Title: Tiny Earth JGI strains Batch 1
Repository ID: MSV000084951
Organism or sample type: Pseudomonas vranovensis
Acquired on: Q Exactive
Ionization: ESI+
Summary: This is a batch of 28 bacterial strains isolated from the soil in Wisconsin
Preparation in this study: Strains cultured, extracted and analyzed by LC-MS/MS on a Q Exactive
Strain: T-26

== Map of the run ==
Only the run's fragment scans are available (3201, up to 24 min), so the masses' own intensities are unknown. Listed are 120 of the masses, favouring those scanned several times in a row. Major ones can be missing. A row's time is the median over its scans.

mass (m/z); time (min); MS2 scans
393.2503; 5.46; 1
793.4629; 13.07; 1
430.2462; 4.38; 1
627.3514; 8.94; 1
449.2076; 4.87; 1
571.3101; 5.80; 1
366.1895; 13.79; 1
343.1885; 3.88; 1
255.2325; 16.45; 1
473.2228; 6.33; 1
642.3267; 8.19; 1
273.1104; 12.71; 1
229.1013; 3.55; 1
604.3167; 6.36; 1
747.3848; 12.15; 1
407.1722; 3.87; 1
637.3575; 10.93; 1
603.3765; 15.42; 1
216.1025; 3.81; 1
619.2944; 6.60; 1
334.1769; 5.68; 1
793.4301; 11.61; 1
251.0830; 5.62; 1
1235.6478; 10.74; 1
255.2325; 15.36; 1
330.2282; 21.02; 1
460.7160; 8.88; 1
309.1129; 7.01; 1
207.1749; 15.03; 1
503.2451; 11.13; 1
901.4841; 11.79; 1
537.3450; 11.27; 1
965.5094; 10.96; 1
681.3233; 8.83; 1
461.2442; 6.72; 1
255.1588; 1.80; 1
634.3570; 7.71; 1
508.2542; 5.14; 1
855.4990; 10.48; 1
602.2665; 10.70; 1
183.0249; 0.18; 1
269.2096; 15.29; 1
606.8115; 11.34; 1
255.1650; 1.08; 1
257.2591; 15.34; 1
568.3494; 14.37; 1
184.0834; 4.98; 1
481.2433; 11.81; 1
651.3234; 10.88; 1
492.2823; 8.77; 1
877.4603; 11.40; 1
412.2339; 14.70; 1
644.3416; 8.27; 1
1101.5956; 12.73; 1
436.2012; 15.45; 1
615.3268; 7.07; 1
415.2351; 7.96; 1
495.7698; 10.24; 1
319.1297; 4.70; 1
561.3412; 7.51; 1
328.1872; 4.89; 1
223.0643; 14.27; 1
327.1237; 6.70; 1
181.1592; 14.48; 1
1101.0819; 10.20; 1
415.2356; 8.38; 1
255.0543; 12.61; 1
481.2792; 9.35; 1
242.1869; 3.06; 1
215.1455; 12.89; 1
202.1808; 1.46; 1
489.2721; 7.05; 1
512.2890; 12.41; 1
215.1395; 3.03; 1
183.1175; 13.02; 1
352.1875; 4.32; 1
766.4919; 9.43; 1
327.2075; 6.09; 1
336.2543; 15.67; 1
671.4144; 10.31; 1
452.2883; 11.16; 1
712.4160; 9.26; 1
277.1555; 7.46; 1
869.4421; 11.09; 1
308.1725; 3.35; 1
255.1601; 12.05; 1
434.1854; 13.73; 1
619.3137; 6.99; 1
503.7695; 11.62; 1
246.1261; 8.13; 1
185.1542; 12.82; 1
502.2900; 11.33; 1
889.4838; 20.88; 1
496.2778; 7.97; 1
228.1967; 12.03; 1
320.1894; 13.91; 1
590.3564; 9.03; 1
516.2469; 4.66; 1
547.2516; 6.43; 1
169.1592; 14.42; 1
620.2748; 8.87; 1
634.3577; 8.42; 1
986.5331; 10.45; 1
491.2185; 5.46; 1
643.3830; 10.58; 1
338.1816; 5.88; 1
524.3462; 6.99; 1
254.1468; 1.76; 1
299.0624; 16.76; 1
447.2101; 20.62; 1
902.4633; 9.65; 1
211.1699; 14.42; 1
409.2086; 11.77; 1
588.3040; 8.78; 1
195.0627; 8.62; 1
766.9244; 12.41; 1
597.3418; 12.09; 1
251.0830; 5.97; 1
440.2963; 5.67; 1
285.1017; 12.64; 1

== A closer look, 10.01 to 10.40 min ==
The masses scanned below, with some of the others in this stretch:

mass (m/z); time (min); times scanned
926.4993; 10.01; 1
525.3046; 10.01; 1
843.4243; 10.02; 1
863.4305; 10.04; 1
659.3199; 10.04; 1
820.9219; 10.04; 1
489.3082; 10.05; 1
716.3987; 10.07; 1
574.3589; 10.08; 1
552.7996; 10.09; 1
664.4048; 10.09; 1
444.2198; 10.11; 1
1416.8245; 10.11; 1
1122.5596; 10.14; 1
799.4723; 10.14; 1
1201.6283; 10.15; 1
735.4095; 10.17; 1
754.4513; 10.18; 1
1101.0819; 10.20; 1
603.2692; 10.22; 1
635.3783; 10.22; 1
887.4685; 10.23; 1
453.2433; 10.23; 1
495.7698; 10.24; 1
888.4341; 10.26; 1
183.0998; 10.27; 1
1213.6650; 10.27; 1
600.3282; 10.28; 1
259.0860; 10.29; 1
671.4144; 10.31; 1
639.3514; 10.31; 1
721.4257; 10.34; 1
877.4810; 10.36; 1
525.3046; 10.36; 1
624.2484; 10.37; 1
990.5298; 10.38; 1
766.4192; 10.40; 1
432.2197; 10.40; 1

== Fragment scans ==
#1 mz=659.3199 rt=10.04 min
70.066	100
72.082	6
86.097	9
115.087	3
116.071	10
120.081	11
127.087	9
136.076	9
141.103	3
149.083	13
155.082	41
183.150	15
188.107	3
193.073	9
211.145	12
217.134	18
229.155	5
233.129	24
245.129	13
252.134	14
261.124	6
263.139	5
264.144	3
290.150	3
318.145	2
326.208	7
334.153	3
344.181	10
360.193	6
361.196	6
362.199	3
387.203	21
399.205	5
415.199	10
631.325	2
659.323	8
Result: Ion C35H43N6O7+, likely [M+H]+ of C35H42N6O7; structure open. (p = 0.98). Class: Carboxylic acids and derivatives.
Peak formulas, by exact mass:
- 659.323 = C35H43N6O7+ (precursor)
- 415.199 = C21H27N4O5+
- 399.205 = C21H27N4O4+
- 387.203 = C20H27N4O4+
- 361.196 = C28H25+
- 360.193 = C19H26N3O4+
- 326.208 = C16H28N3O4+
- 263.139 = C14H19N2O3+
- 261.124 = C14H17N2O3+
- 252.134 = C12H18N3O3+
- 245.129 = C14H17N2O2+
- 233.129 = C13H17N2O2+
- 229.155 = C11H21N2O3+
- 217.134 = C13H17N2O+
- 211.145 = C11H19N2O2+
- 193.073 = C8H9N4O2+
- 183.150 = C10H19N2O+
- 155.082 = C7H11N2O2+
- 149.083 = C7H9N4+
- 136.076 = C8H10NO+
- 127.087 = C6H11N2O+
- 120.081 = C8H10N+
- 116.071 = C5H10NO2+
- 86.097 = C5H12N+
- 72.082 = C4H10N+
- 70.066 = C4H8N+
Possible structures for C35H42N6O7 [M+H]+ (probability):
- O=C1NC(Cc2ccc(O)cc2)C(=O)N2CCCC2C(=O)NC(Cc2ccccc2)C(=O)N2CCCC2C(=O)NCC(=O)N2CCCC12 (in silico) (8%)
- O=C1NC(Cc2ccccc2)C(=O)N2CCCC2C(=O)NC(Cc2ccc(O)cc2)C(=O)N2CCCC2C(=O)NCC(=O)N2CCCC12 (in silico) (3%)
- other (89%)

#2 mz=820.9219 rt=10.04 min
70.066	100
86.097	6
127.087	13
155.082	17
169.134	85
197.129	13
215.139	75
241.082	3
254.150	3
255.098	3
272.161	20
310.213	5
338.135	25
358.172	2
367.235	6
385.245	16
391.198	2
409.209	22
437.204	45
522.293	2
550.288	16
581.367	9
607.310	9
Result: Fragments with one fitting formula: 169.134 C9H17N2O+, 155.082 C7H11N2O2+, 127.087 C6H11N2O+, 86.097 C5H12N+. No confident formula. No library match.

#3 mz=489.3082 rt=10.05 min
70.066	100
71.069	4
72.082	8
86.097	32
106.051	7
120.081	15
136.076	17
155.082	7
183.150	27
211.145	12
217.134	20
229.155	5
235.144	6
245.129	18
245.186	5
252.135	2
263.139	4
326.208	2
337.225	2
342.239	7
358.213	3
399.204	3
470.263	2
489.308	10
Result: Ion C26H41N4O5+, likely [M+H]+ of C26H40N4O5; structure open. (p = 0.97). Class: Polypeptides.
Peak formulas, by exact mass:
- 489.308 = C26H41N4O5+ (precursor)
- 342.239 = C17H32N3O4+
- 245.186 = C12H25N2O3+
- 245.129 = C14H17N2O2+
- 235.144 = C13H19N2O2+
- 229.155 = C11H21N2O3+
- 217.134 = C13H17N2O+
- 211.145 = C11H19N2O2+
- 183.150 = C10H19N2O+
- 155.082 = C7H11N2O2+
- 136.076 = C8H10NO+
- 120.081 = C8H10N+
- 106.051 = C3H8NO3+
- 86.097 = C5H12N+
- 72.082 = C4H10N+
- 70.066 = C4H8N+
Possible structures for C26H40N4O5 [M+H]+ (probability):
- CCC(C)C(NC(=O)C(NC(=O)C1CCCN1C(=O)C(N)Cc1ccccc1)C(C)CC)C(=O)O (in silico) (8%)
- CCC(C)C(NC(=O)C1CCCN1C(=O)C(N)Cc1ccccc1)C(=O)NC(CC(C)C)C(=O)O (in silico) (4%)
- CCC(C)C(NC(=O)C(CC(C)C)NC(=O)C1CCCN1C(=O)C(N)Cc1ccccc1)C(=O)O (in silico) (3%)
- other (85%)

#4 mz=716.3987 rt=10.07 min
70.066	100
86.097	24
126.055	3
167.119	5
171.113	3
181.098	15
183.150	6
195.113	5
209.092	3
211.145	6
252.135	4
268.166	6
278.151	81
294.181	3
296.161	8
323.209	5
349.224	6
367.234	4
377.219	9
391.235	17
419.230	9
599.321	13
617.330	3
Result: Fragments with one fitting formula: 167.119 C9H15N2O+, 86.097 C5H12N+. No confident formula. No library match.

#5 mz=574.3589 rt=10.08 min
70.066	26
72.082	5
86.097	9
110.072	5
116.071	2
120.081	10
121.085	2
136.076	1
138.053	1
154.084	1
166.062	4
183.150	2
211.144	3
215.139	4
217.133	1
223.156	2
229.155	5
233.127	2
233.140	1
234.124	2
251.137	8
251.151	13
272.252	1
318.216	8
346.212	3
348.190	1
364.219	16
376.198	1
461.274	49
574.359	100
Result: Ion C28H49N5NaO6+, likely [M+Na]+ of C28H49N5O6; structure open. (p = 0.91).
Peak formulas, by exact mass:
- 574.359 = C28H49N5NaO6+ (precursor)
- 461.274 = C22H38N4NaO5+
- 364.219 = C12H31N5NaO6+
- 346.212 = C17H29N3NaO3+
- 318.216 = C16H29N3NaO2+
- 251.151 = C12H19N4O2+
- 251.137 = C11H20N2NaO3+
- 229.155 = C11H21N2O3+
- 215.139 = C10H19N2O3+
- 211.144 = C11H19N2O2+
- 183.150 = C10H19N2O+
- 166.062 = C7H8N3O2+
- 120.081 = C8H10N+
- 110.072 = C5H8N3+
- 86.097 = C5H12N+
- 72.082 = C4H10N+
- 70.066 = C4H8N+
Possible structures for C28H49N5O6 [M+Na]+ (probability):
- CCC(C)C(N)C(=O)N1CCCC1C(=O)NC(C(=O)N1CCCC1C(=O)NC(C(=O)O)C(C)CC)C(C)CC (in silico) (9%)
- CC(C)CC(N)C(=O)N1CCCC1C(=O)NC(CC(C)C)C(=O)N1CCCC1C(=O)NC(CC(C)C)C(=O)O (5%)
- other (86%)

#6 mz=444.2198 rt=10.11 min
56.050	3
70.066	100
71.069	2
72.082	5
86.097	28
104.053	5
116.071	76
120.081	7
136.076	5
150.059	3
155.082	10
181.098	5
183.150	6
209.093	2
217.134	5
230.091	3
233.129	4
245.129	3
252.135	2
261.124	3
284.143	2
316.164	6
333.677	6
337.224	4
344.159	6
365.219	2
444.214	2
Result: Fragments with one fitting formula: 155.082 C7H11N2O2+, 120.081 C8H10N+, 116.071 C5H10NO2+, 86.097 C5H12N+. No confident formula. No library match.

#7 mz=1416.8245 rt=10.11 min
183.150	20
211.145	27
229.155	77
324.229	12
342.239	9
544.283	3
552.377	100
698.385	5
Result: Tentative composition C70H110N15O16+. This ion alone may not settle the call. (p = 0.66).
Peak formulas, by exact mass:
- 324.229 = C17H30N3O3+
- 229.155 = C11H21N2O3+
- 211.145 = C11H19N2O2+
- 183.150 = C10H19N2O+

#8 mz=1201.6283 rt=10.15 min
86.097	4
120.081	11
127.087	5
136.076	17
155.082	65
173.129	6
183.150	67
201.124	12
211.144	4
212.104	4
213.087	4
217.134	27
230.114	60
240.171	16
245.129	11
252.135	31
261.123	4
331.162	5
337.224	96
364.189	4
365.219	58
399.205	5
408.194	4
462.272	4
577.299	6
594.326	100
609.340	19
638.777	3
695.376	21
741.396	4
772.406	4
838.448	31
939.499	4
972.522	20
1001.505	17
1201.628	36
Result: Fragments with one fitting formula: 173.129 C8H17N2O2+, 155.082 C7H11N2O2+, 136.076 C8H10NO+, 120.081 C8H10N+. No confident formula. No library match.

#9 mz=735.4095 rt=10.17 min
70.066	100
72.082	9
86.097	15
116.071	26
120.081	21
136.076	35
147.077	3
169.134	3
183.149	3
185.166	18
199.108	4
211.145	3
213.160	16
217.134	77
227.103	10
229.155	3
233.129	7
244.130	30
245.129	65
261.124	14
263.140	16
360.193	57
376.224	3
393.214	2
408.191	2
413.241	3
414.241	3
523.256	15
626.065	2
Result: Ion C39H55N6O8+, likely [M+H]+ of C39H54N6O8; structure open. (p = 0.96). Class: Polypeptides.
Peak formulas, by exact mass:
- 523.256 = C28H35N4O6+
- 360.193 = C19H26N3O4+
- 263.140 = C14H19N2O3+
- 261.124 = C14H17N2O3+
- 245.129 = C14H17N2O2+
- 244.130 = C10H18N3O4+
- 233.129 = C13H17N2O2+
- 227.103 = C10H15N2O4+
- 217.134 = C13H17N2O+
- 213.160 = C11H21N2O2+
- 185.166 = C10H21N2O+
- 136.076 = C8H10NO+
- 120.081 = C8H10N+
- 116.071 = C5H10NO2+
- 86.097 = C5H12N+
- 72.082 = C4H10N+
- 70.066 = C4H8N+
Possible structures for C39H54N6O8 [M+H]+ (probability):
- CC(C)CC(N)C(=O)NC(C(=O)NC(Cc1ccc(O)cc1)C(=O)N1CCCC1C(=O)NC(Cc1ccccc1)C(=O)N1CCCC1C(=O)O)C(C)C (51%)
- other (49%)

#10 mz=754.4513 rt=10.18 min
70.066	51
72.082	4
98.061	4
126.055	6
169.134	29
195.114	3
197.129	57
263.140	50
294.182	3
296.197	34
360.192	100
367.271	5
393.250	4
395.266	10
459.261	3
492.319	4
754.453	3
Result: Ion C39H60N7O8+, likely [M+H]+ of C39H59N7O8; structure open. (p = 0.89). Class: Polypeptides.
Peak formulas, by exact mass:
- 754.453 = C39H60N7O8+ (precursor)
- 360.192 = C19H26N3O4+
- 296.197 = C15H26N3O3+
- 263.140 = C14H19N2O3+
- 197.129 = C10H17N2O2+
- 169.134 = C9H17N2O+
- 126.055 = C6H8NO2+
- 98.061 = C5H8NO+
- 72.082 = C4H10N+
- 70.066 = C4H8N+
Possible structures for C39H59N7O8 [M+H]+ (probability):
- CC(C)C(N)C(=O)N1CCCC1C(=O)NC(C(=O)NC(C(=O)N1CCCC1C(=O)N1CCCC1C(=O)NC(Cc1ccccc1)C(=O)O)C(C)C)C(C)C (in silico) (12%)
- other (88%)

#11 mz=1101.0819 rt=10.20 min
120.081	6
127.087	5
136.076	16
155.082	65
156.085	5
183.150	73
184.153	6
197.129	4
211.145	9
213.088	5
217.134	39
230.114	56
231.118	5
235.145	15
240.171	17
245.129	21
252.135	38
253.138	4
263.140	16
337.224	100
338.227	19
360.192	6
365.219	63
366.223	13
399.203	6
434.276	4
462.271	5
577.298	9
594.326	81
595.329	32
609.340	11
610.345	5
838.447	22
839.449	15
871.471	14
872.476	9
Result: Fragments with one fitting formula: 155.082 C7H11N2O2+, 136.076 C8H10NO+, 127.087 C6H11N2O+, 120.081 C8H10N+. No confident formula. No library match.

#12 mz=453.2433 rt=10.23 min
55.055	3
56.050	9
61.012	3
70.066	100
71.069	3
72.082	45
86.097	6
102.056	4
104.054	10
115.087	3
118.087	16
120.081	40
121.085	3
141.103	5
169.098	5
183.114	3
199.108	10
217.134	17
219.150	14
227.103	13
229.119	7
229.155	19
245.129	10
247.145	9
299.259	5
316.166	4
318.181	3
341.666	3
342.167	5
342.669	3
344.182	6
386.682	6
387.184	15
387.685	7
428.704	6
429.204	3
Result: Fragments with one fitting formula: 169.098 C8H13N2O2+, 120.081 C8H10N+, 118.087 C5H12NO2+, 86.097 C5H12N+. No confident formula. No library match.

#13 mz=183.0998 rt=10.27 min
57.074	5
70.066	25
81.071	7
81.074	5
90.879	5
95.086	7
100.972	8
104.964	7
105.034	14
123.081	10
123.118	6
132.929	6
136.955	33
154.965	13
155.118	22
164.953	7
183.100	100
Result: No confident formula. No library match.

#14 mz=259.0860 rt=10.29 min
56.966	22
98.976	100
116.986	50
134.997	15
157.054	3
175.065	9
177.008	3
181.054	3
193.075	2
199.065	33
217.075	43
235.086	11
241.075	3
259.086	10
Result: Losses from the precursor: C2H2O to 217.075, C2H4O2 to 199.065. No confident formula. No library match.

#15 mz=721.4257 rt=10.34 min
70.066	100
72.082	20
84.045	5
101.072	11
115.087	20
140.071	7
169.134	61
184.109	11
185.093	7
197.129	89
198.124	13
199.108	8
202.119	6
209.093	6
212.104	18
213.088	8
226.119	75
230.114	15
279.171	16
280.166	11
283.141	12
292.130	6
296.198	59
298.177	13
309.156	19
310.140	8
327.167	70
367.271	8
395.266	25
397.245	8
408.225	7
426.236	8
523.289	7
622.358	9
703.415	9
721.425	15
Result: Ion C34H57N8O9+, likely [M+H]+ of C34H56N8O9; structure open. (p = 1.00). Class: Carboxylic acids and derivatives.
Peak formulas, by exact mass:
- 721.425 = C34H57N8O9+ (precursor)
- 703.415 = C34H55N8O8+ (H2O lost)
- 622.358 = C29H48N7O8+ (C5H9NO lost)
- 523.289 = C24H39N6O7+
- 426.236 = C19H32N5O6+
- 310.140 = C14H20N3O5+
- 298.177 = C14H24N3O4+
- 296.198 = C15H26N3O3+
- 292.130 = C14H18N3O4+
- 283.141 = C12H19N4O4+
- 280.166 = C14H22N3O3+
- 279.171 = C15H23N2O3+
- 230.114 = C9H16N3O4+
- 226.119 = C10H16N3O3+
- 213.088 = C9H13N2O4+
- 212.104 = C9H14N3O3+
- 209.093 = C10H13N2O3+
- 202.119 = C8H16N3O3+
- 199.108 = C9H15N2O3+
- 198.124 = C9H16N3O2+
- 197.129 = C10H17N2O2+
- 185.093 = C8H13N2O3+
- 184.109 = C8H14N3O2+
- 169.134 = C9H17N2O+
- 140.071 = C7H10NO2+
- 115.087 = C5H11N2O+
- 101.072 = C4H9N2O+
- 84.045 = C4H6NO+
- 72.082 = C4H10N+
- 70.066 = C4H8N+

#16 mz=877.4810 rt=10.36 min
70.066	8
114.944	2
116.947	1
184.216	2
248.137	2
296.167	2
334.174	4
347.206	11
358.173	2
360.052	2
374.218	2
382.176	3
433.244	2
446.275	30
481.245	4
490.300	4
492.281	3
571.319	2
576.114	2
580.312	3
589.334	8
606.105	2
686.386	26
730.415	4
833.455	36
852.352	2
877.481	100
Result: Ion C43H66N8NaO10+, likely [M+Na]+ of C43H66N8O10; structure open. (p = 0.92). Class: Polypeptides.
Peak formulas, by exact mass:
- 877.481 = C43H66N8NaO10+ (precursor)
- 833.455 = C41H62N8NaO9+ (C2H4O lost)
- 686.386 = C32H53N7NaO8+
- 248.137 = C8H18N5O4+
- 70.066 = C4H8N+
Possible structures for C43H66N8O10 [M+Na]+ (probability):
- CC(C)C(NC(=O)C(NC(=O)C1CCCN1C(=O)C(N)C(C)O)C(C)C)C(=O)NC(C(=O)N1CCCC1C(=O)N1CCCC1C(=O)NC(Cc1ccccc1)C(=O)O)C(C)C (48%)
- other (52%)

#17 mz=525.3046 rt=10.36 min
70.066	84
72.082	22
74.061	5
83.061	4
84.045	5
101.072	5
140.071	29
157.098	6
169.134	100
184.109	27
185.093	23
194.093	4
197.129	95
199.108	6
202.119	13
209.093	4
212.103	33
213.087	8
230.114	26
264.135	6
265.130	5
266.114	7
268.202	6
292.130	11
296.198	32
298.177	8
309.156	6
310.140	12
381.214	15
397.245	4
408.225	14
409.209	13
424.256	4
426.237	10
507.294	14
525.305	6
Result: Ion C24H41N6O7+, likely [M+H]+ of C24H40N6O7; structure open. (p = 0.98). Class: Carboxylic acids and derivatives.
Peak formulas, by exact mass:
- 525.305 = C24H41N6O7+ (precursor)
- 507.294 = C24H39N6O6+ (H2O lost)
- 426.237 = C19H32N5O6+ (C5H9NO lost)
- 424.256 = C20H34N5O5+
- 409.209 = C19H29N4O6+
- 408.225 = C19H30N5O5+
- 397.245 = C19H33N4O5+
- 381.214 = C18H29N4O5+
- 310.140 = C14H20N3O5+
- 309.156 = C14H21N4O4+
- 298.177 = C14H24N3O4+
- 296.198 = C15H26N3O3+
- 292.130 = C14H18N3O4+
- 268.202 = C14H26N3O2+
- 266.114 = C12H16N3O4+
- 265.130 = C12H17N4O3+
- 264.135 = C13H18N3O3+
- 230.114 = C9H16N3O4+
- 213.087 = C9H13N2O4+
- 212.103 = C9H14N3O3+
- 209.093 = C10H13N2O3+
- 202.119 = C8H16N3O3+
- 199.108 = C9H15N2O3+
- 197.129 = C10H17N2O2+
- 194.093 = C9H12N3O2+
- 185.093 = C8H13N2O3+
- 184.109 = C8H14N3O2+
- 169.134 = C9H17N2O+
- 157.098 = C7H13N2O2+
- 140.071 = C7H10NO2+
- 101.072 = C4H9N2O+
- 84.045 = C4H6NO+
- 83.061 = C4H7N2+
- 74.061 = C3H8NO+
- 72.082 = C4H10N+
- 70.066 = C4H8N+

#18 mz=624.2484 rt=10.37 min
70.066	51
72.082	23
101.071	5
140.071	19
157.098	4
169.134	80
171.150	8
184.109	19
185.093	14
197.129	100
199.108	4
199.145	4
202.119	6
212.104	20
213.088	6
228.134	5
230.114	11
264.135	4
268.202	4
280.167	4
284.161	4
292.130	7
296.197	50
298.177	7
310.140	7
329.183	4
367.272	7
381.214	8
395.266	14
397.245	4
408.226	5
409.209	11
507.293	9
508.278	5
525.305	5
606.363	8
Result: Ion C29H39N5NaO7S+, likely [M+Na]+ of C29H39N5O7S; structure open. A better scan would help confirm this. (p = 0.90).
Peak formulas, by exact mass:
- 409.209 = C19H29N4O6+
- 395.266 = C20H35N4O4+
- 381.214 = C18H29N4O5+
- 367.272 = C19H35N4O3+
- 329.183 = C14H25N4O5+
- 310.140 = C14H20N3O5+
- 298.177 = C14H24N3O4+
- 296.197 = C15H26N3O3+
- 292.130 = C14H18N3O4+
- 268.202 = C14H26N3O2+
- 264.135 = C13H18N3O3+
- 230.114 = C9H16N3O4+
- 228.134 = C10H18N3O3+
- 213.088 = C9H13N2O4+
- 212.104 = C9H14N3O3+
- 202.119 = C8H16N3O3+
- 199.145 = C10H19N2O2+
- 197.129 = C10H17N2O2+
- 185.093 = C8H13N2O3+
- 184.109 = C8H14N3O2+
- 171.150 = C9H19N2O+
- 169.134 = C9H17N2O+
- 140.071 = C7H10NO2+
- 101.071 = C4H9N2O+
- 72.082 = C4H10N+
- 70.066 = C4H8N+
Possible structures for C29H39N5O7S [M+Na]+ (probability):
- CSCCC(NC(=O)C1CCC(=O)N1)C(=O)N1CCCC1C(=O)NC(Cc1ccccc1)C(=O)N1CCCC1C(=O)O (in silico) (15%)
- other (85%)

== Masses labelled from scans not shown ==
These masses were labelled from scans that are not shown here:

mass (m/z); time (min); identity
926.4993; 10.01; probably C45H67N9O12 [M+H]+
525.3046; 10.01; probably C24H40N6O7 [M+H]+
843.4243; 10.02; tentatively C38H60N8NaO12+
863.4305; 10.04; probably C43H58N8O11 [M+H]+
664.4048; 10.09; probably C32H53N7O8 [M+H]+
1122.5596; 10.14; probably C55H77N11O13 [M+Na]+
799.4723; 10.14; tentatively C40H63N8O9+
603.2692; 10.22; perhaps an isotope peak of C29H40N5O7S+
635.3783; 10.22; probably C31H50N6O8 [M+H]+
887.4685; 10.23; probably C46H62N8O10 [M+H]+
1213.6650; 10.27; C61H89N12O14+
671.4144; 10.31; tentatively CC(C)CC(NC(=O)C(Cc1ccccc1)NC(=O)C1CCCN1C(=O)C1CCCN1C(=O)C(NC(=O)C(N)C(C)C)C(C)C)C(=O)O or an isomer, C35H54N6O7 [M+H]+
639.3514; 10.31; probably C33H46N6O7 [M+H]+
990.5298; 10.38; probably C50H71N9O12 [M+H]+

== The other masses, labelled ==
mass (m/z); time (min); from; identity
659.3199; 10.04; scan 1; probably C35H42N6O7 [M+H]+
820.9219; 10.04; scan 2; unlabelled
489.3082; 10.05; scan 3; probably C26H40N4O5 [M+H]+
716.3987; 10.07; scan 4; unlabelled
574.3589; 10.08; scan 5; probably C28H49N5O6 [M+Na]+
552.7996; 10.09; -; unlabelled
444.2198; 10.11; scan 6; unlabelled
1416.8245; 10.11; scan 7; tentatively C70H110N15O16+
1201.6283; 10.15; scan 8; unlabelled
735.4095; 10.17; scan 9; probably C39H54N6O8 [M+H]+
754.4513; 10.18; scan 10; probably C39H59N7O8 [M+H]+
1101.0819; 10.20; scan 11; unlabelled
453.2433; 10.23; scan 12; unlabelled
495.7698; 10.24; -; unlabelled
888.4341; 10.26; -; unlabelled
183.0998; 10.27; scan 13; unlabelled
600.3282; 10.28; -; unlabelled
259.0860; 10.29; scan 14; unlabelled
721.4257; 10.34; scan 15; probably C34H56N8O9 [M+H]+
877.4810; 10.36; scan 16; probably C43H66N8O10 [M+Na]+
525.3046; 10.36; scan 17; probably C24H40N6O7 [M+H]+
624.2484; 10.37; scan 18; probably C29H39N5O7S [M+Na]+
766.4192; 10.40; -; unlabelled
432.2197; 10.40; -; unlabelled